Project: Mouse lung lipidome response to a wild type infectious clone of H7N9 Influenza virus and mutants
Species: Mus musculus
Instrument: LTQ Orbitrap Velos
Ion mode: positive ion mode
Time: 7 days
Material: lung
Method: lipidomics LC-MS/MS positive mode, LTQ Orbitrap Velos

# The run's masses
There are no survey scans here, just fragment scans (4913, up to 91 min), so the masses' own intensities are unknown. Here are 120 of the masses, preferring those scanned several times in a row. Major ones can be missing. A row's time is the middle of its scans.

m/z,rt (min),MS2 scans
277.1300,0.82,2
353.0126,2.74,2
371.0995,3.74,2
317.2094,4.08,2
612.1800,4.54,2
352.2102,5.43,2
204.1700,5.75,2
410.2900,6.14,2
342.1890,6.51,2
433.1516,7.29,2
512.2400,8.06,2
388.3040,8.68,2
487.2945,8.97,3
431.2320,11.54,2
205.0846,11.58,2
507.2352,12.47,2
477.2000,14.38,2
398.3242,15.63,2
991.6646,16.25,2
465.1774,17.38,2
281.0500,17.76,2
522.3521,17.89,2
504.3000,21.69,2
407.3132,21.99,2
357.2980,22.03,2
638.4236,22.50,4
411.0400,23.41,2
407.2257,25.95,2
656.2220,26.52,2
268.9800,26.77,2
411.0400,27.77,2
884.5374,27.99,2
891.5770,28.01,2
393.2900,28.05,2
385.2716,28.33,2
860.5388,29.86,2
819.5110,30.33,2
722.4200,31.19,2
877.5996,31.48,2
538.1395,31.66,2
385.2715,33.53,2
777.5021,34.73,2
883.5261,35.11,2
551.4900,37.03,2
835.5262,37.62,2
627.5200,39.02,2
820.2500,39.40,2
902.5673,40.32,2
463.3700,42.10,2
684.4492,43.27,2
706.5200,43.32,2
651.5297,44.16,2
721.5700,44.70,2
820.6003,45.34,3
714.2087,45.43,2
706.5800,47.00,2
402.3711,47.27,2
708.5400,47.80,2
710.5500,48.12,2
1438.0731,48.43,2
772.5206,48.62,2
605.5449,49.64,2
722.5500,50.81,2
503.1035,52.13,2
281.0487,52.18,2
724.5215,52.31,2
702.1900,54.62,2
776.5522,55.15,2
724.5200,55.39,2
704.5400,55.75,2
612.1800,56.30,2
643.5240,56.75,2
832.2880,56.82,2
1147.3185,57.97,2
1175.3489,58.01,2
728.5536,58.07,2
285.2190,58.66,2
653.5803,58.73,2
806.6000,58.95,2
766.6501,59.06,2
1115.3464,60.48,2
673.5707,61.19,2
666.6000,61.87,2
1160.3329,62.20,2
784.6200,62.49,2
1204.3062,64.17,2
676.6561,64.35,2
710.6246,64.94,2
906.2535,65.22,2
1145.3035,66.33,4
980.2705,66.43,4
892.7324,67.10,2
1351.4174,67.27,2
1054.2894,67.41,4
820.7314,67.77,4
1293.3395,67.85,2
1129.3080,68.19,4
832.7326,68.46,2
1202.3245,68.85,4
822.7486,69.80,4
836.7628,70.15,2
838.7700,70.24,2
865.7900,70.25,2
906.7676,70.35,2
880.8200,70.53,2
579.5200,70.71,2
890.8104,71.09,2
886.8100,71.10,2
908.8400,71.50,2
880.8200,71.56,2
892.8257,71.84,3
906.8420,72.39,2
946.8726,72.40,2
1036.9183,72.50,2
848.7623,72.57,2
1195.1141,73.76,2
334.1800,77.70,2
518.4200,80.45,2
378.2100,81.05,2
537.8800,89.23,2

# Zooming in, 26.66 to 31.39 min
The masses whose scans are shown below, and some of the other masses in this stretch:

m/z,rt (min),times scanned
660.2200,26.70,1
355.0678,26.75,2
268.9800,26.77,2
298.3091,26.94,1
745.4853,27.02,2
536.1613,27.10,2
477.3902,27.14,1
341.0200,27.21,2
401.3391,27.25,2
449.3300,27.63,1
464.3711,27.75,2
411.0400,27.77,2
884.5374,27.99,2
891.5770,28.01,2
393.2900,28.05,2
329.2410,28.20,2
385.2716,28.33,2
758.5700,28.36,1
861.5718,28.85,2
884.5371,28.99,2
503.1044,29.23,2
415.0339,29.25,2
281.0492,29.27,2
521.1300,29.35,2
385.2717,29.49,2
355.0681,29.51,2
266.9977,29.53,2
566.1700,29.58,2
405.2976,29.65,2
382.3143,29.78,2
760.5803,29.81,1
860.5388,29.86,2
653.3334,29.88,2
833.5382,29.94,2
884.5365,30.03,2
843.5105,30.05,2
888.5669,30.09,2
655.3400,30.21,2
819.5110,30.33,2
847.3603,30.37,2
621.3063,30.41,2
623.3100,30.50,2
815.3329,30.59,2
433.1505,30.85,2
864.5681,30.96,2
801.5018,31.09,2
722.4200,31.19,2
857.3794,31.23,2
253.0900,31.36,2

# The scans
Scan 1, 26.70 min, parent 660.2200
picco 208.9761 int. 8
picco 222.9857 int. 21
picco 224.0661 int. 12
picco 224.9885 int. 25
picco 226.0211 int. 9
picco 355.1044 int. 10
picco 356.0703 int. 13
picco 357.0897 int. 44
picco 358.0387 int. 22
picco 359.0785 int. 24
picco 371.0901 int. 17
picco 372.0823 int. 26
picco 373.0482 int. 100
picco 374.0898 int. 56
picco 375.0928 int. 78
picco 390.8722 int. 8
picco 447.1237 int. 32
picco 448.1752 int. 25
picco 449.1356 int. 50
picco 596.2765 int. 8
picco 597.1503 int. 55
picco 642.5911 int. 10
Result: Formula candidates: C39H34NO9+ 0.13. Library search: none.

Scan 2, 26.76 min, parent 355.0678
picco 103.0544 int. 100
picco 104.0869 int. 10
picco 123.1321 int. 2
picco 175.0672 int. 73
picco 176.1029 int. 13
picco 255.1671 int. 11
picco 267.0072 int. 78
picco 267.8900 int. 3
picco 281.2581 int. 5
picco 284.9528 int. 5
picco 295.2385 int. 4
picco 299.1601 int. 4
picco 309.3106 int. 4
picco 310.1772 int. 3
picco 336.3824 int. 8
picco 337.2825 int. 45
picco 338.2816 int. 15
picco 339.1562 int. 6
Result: Reads as siloxane background ion. This scan alone may not settle the call.

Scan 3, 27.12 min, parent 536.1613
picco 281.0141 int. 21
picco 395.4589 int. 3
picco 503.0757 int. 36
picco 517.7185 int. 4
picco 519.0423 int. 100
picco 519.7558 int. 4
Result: Reads as siloxane background ion. This scan alone may not settle the call.

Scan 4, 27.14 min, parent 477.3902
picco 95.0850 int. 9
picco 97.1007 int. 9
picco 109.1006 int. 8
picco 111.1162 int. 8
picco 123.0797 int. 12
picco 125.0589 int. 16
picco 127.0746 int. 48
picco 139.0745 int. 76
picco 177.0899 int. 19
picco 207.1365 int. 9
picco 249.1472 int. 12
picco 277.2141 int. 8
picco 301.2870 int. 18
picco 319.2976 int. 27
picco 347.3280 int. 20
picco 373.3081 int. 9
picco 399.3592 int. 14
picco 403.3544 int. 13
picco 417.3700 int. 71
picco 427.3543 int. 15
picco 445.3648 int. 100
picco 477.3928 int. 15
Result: The ion is C30H53O4+.
Annotated peaks:
- 95.0850 C7H11+
- 97.1007 C7H13+
- 109.1006 C8H13+
- 111.1162 C8H15+
- 123.0797 C8H11O+
- 125.0589 C7H9O2+
- 127.0746 C7H11O2+
- 139.0745 C8H11O2+
- 177.0899 C11H13O2+
- 207.1365 C13H19O2+
- 249.1472 C15H21O3+
- 277.2141 C18H29O2+
- 301.2870 C22H37+ (C8H16O4 lost)
- 319.2976 C22H39O+ (C8H14O3 lost)
- 347.3280 C24H43O+ (C6H10O3 lost)
- 373.3081 C25H41O2+ (C5H12O2 lost)
- 399.3592 C28H47O+ (C2H6O3 lost)
- 403.3544 C27H47O2+ (C3H6O2 lost)
- 417.3700 C28H49O2+ (C2H4O2 lost)
- 427.3543 C29H47O2+
- 445.3648 C29H49O3+ (CH4O lost)
- 477.3928 C30H53O4+ precursor

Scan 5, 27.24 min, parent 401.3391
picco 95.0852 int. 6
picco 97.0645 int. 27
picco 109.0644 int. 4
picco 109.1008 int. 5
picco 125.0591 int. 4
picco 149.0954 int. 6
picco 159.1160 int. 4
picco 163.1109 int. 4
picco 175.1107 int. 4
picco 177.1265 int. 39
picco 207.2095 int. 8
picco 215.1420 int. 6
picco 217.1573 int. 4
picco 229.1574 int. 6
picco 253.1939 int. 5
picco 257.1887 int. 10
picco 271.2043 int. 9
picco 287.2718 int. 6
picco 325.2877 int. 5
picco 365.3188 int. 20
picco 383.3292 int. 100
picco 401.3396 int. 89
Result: Tentative: 7-alpha-hydroxy-4-cholesten-3-one (C27H44O2, [M+H]+), CC(C)CCCC(C)C1CCC2C3C(O)CC4=CC(=O)CCC4(C)C3CCC12C, or a close isomer. Alternative with the same formula: 7alpha-Hydroxy-4-cholesten-3-one (CC(C)CCCC(C)C1CCC2C3C(O)C=C4CC(=O)CCC4(C)C3CCC12C).
Annotated peaks:
- 95.0852 C7H11+
- 97.0645 C6H9O+
- 109.1008 C8H13+
- 125.0591 C7H9O2+
- 149.0954 C10H13O+
- 163.1109 C11H15O+
- 175.1107 C12H15O+
- 177.1265 C12H17O+
- 207.2095 C15H27+ (C12H18O2 lost)
- 217.1573 C15H21O+ (C12H24O lost)
- 229.1574 C16H21O+ (C11H24O lost)
- 257.1887 C18H25O+ (C9H20O lost)
- 271.2043 C19H27O+ (C8H18O lost)
- 287.2718 C21H35+ (C6H10O2 lost)
- 325.2877 C24H37+ (C3H8O2 lost)
- 365.3188 C27H41+ (2 H2O lost)
- 383.3292 C27H43O+ (H2O lost)
- 401.3396 C27H45O2+ precursor

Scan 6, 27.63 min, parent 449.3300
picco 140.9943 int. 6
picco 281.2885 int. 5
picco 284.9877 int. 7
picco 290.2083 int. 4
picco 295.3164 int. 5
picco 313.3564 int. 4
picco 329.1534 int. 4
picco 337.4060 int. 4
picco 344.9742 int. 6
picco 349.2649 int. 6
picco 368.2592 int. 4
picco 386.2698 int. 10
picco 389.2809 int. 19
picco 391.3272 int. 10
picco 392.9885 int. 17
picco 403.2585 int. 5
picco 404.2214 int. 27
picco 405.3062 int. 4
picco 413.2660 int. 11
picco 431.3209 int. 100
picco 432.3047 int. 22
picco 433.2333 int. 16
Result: Mass differences fit NH3 to 432.3047, H2O to 431.3209. Formula candidates: C21H45N4O6+ 0.46. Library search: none.

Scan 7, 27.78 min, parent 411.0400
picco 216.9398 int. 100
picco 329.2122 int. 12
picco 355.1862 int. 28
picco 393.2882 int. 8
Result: Formula candidates: C12H16N2O12P+ 0.08. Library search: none.

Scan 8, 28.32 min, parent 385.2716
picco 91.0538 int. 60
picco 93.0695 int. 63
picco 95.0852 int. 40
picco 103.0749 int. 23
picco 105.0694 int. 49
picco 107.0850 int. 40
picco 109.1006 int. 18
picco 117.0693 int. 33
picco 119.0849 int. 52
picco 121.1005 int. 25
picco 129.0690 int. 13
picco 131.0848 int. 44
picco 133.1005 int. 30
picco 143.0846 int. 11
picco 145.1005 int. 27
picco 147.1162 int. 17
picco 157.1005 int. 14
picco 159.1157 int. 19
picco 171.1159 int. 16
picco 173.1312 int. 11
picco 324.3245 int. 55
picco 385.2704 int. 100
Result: The ion is C25H37O3+.
Annotated peaks:
- 91.0538 C7H7+
- 93.0695 C7H9+
- 95.0852 C7H11+
- 103.0749 C5H11O2+
- 105.0694 C8H9+
- 107.0850 C8H11+
- 109.1006 C8H13+
- 117.0693 C9H9+
- 119.0849 C9H11+
- 121.1005 C9H13+
- 129.0690 C10H9+
- 131.0848 C10H11+
- 133.1005 C10H13+
- 143.0846 C11H11+
- 145.1005 C11H13+
- 147.1162 C11H15+
- 157.1005 C12H13+
- 159.1157 C12H15+
- 171.1159 C13H15+
- 173.1312 C13H17+
- 385.2704 C25H37O3+ precursor

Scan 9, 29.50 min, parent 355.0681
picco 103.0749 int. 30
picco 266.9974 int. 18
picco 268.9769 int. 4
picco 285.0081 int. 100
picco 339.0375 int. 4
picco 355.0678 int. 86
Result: Reads as siloxane background ion.

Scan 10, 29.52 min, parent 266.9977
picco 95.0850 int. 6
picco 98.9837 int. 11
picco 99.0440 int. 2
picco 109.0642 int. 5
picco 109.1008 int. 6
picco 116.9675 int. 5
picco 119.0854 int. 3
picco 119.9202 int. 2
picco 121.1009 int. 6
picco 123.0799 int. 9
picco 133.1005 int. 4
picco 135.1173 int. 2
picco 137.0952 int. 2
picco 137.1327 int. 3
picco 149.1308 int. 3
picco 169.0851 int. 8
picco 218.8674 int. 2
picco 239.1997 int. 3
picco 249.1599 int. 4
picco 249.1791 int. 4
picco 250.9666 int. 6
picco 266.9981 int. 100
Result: No formula scored well. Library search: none.

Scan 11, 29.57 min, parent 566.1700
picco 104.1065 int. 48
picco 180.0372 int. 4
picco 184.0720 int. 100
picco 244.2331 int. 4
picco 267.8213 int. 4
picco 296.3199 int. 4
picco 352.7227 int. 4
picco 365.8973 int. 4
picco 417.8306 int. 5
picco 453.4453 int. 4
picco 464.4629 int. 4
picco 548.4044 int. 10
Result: By mass alone: 104.1065 C5H14NO+. Possible markers: 104.1065 (choline). Formula candidates: C26H29N3NaO10+ 0.08. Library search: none.

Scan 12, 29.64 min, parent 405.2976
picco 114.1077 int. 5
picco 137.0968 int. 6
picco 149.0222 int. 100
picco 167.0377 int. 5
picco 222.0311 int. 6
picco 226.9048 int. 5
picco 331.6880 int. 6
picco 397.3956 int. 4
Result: Tentative composition C25H41O4+.
Ranked candidates for C25H40O4 [M+H]+:
- 2-(2,14-dimethylpentadecan-4-yloxycarbonyl)benzoic acid, CC(C)CCCCCCCCCC(CC(C)C)OC(=O)c1ccccc1C(=O)O (11%)
- 2-(2-methylhexadecan-4-yloxycarbonyl)benzoic acid, CCCCCCCCCCCCC(CC(C)C)OC(=O)c1ccccc1C(=O)O (4%)
- 2-(5-ethyl-13-methyltetradecan-7-yl)oxycarbonylbenzoic acid, CCCCC(CC)CC(CCCCCC(C)C)OC(=O)c1ccccc1C(=O)O (4%)
- 2-(3,14-dimethylpentadecan-4-yloxycarbonyl)benzoic acid, CCC(C)C(CCCCCCCCCC(C)C)OC(=O)c1ccccc1C(=O)O (4%)
- 2-(2-methylhexadecan-8-yloxycarbonyl)benzoic acid, CCCCCCCCC(CCCCCC(C)C)OC(=O)c1ccccc1C(=O)O (4%)
- none of these (73%)
Annotated peaks:
- 149.0222 C8H5O3+

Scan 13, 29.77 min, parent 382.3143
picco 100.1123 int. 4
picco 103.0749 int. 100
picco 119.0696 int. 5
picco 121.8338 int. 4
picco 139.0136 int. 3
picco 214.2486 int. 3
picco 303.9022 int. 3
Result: By mass alone: 119.0696 C5H11O3+, 103.0749 C5H11O2+. No formula scored well. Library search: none.

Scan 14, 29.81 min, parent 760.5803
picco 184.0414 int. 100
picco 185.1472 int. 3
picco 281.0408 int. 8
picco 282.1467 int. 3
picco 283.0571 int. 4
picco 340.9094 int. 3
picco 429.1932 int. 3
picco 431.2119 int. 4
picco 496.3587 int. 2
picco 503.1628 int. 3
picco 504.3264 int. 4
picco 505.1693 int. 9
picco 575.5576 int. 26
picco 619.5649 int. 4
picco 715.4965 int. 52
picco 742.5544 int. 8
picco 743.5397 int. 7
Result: Tentative composition C42H83NO8P+. This scan alone may not settle the call. Much of the strong signal is not assigned to this ion.

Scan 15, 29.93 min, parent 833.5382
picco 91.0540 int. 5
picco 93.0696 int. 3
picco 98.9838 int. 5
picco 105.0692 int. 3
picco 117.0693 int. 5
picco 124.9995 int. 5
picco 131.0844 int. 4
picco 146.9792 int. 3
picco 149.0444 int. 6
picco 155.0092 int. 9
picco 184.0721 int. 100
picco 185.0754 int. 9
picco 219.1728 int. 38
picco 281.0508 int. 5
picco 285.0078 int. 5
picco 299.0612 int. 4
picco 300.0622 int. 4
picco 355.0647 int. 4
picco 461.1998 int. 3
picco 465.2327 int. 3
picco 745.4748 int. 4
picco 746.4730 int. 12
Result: By mass alone: 117.0693 C9H9+, 91.0540 C7H7+. No formula scored well. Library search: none.

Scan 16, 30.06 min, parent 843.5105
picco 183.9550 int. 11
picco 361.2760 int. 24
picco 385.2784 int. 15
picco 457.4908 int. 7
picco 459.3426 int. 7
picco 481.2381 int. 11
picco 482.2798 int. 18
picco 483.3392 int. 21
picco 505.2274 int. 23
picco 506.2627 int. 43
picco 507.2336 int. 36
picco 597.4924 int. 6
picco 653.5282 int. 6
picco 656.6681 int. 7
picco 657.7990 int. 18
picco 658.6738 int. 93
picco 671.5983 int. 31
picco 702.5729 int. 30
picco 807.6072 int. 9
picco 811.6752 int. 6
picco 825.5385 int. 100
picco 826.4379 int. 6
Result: Tentative composition C46H77NaO10P+. Much of the strong signal is not assigned to this ion.

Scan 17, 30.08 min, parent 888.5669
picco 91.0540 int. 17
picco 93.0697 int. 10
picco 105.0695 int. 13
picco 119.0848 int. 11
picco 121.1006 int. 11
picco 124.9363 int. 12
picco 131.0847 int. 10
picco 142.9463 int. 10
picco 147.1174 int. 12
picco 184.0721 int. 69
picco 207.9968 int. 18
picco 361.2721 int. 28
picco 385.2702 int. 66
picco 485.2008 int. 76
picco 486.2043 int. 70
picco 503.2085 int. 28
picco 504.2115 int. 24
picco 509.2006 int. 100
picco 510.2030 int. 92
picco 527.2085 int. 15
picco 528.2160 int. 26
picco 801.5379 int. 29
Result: By mass alone: 131.0847 C10H11+, 121.1006 C9H13+, 119.0848 C9H11+, 105.0695 C8H9+, 93.0697 C7H9+, 91.0540 C7H7+. Possible markers: 91.0540 (benzyl or tropylium). No formula scored well. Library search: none.

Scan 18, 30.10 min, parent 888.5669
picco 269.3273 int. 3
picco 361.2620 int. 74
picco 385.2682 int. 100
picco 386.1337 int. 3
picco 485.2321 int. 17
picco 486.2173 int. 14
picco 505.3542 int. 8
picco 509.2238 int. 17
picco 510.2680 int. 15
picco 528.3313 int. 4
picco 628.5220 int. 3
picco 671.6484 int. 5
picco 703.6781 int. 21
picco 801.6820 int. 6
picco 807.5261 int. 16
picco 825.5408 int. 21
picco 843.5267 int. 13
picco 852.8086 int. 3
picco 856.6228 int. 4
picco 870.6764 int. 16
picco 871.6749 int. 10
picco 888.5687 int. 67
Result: Tentative composition C50H83NO10P+.
Annotated peaks:
- 385.2682 C18H42O6P+
- 807.5261 C49H76O7P+
- 825.5408 C49H78O8P+ (CH5NO2 lost)
- 888.5687 C50H83NO10P+ precursor

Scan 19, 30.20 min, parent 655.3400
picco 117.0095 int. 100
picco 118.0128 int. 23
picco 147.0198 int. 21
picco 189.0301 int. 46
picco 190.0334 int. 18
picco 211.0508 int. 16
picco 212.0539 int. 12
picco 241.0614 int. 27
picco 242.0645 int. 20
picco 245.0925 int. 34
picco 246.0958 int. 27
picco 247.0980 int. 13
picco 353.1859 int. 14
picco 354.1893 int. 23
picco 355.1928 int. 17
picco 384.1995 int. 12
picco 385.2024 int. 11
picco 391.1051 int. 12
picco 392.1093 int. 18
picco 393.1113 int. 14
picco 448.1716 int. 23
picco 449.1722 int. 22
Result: No formula scored well. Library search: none.

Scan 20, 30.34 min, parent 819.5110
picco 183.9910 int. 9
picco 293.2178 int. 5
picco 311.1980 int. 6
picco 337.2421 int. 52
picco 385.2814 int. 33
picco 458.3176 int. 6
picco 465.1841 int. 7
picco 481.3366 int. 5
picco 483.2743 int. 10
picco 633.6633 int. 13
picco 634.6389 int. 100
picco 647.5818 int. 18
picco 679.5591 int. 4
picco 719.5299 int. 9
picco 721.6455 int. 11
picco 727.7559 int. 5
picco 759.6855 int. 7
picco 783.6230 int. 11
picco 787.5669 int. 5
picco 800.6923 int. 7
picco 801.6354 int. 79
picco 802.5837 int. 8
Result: Tentative composition C46H76O10P+. This ion alone may not settle the call. Much of the strong signal is not assigned to this ion.

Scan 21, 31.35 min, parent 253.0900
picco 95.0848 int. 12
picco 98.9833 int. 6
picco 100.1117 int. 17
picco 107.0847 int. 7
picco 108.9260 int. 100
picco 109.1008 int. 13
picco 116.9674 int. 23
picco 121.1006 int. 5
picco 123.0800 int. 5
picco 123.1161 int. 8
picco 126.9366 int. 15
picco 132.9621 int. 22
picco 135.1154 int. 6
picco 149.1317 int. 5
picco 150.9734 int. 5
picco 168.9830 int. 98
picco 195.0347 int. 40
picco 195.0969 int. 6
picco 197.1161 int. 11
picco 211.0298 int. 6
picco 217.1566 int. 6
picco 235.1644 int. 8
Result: By mass alone: 149.1317 C11H17+, 123.1161 C9H15+, 121.1006 C9H13+, 109.1008 C8H13+, 107.0847 C8H11+, 95.0848 C7H11+. No formula scored well. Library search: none.

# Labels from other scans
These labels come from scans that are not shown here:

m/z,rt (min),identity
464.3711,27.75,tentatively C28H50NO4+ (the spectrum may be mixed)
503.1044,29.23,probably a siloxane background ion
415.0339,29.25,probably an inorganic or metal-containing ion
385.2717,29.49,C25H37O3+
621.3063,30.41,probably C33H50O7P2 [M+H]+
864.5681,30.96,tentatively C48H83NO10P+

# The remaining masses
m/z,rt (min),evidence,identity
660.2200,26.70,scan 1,unknown
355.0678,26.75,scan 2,probably a siloxane background ion
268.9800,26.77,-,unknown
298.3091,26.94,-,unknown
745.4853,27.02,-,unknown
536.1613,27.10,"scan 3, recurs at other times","probably a siloxane background ion (perhaps background, or a peak's tail)"
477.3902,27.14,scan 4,C30H53O4+
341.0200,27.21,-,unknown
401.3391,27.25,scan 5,"tentatively 7-alpha-hydroxy-4-cholesten-3-one or an isomer, C27H44O2 [M+H]+"
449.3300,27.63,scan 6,unknown
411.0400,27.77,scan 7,unknown
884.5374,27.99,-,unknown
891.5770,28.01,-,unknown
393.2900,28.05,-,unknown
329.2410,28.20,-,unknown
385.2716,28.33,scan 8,C25H37O3+
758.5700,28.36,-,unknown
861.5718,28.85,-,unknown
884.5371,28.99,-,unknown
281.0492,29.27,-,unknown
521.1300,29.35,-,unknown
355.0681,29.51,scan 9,probably a siloxane background ion
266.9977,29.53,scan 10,unknown
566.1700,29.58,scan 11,unknown
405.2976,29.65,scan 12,tentatively C25H41O4+
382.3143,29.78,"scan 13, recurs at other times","unknown (perhaps background, or a peak's tail)"
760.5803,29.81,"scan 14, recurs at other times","tentatively C42H83NO8P+ (the spectrum may be mixed) (perhaps background, or a peak's tail)"
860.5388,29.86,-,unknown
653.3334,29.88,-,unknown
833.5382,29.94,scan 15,unknown
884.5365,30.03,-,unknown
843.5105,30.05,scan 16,tentatively C46H77NaO10P+ (the spectrum may be mixed)
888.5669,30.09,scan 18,tentatively C50H83NO10P+
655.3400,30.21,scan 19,unknown
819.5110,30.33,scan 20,tentatively C46H76O10P+ (the spectrum may be mixed)
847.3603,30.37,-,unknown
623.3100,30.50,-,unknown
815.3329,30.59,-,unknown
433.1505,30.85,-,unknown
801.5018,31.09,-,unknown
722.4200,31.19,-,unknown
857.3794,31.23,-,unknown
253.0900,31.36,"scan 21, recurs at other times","unknown (perhaps background, or a peak's tail)"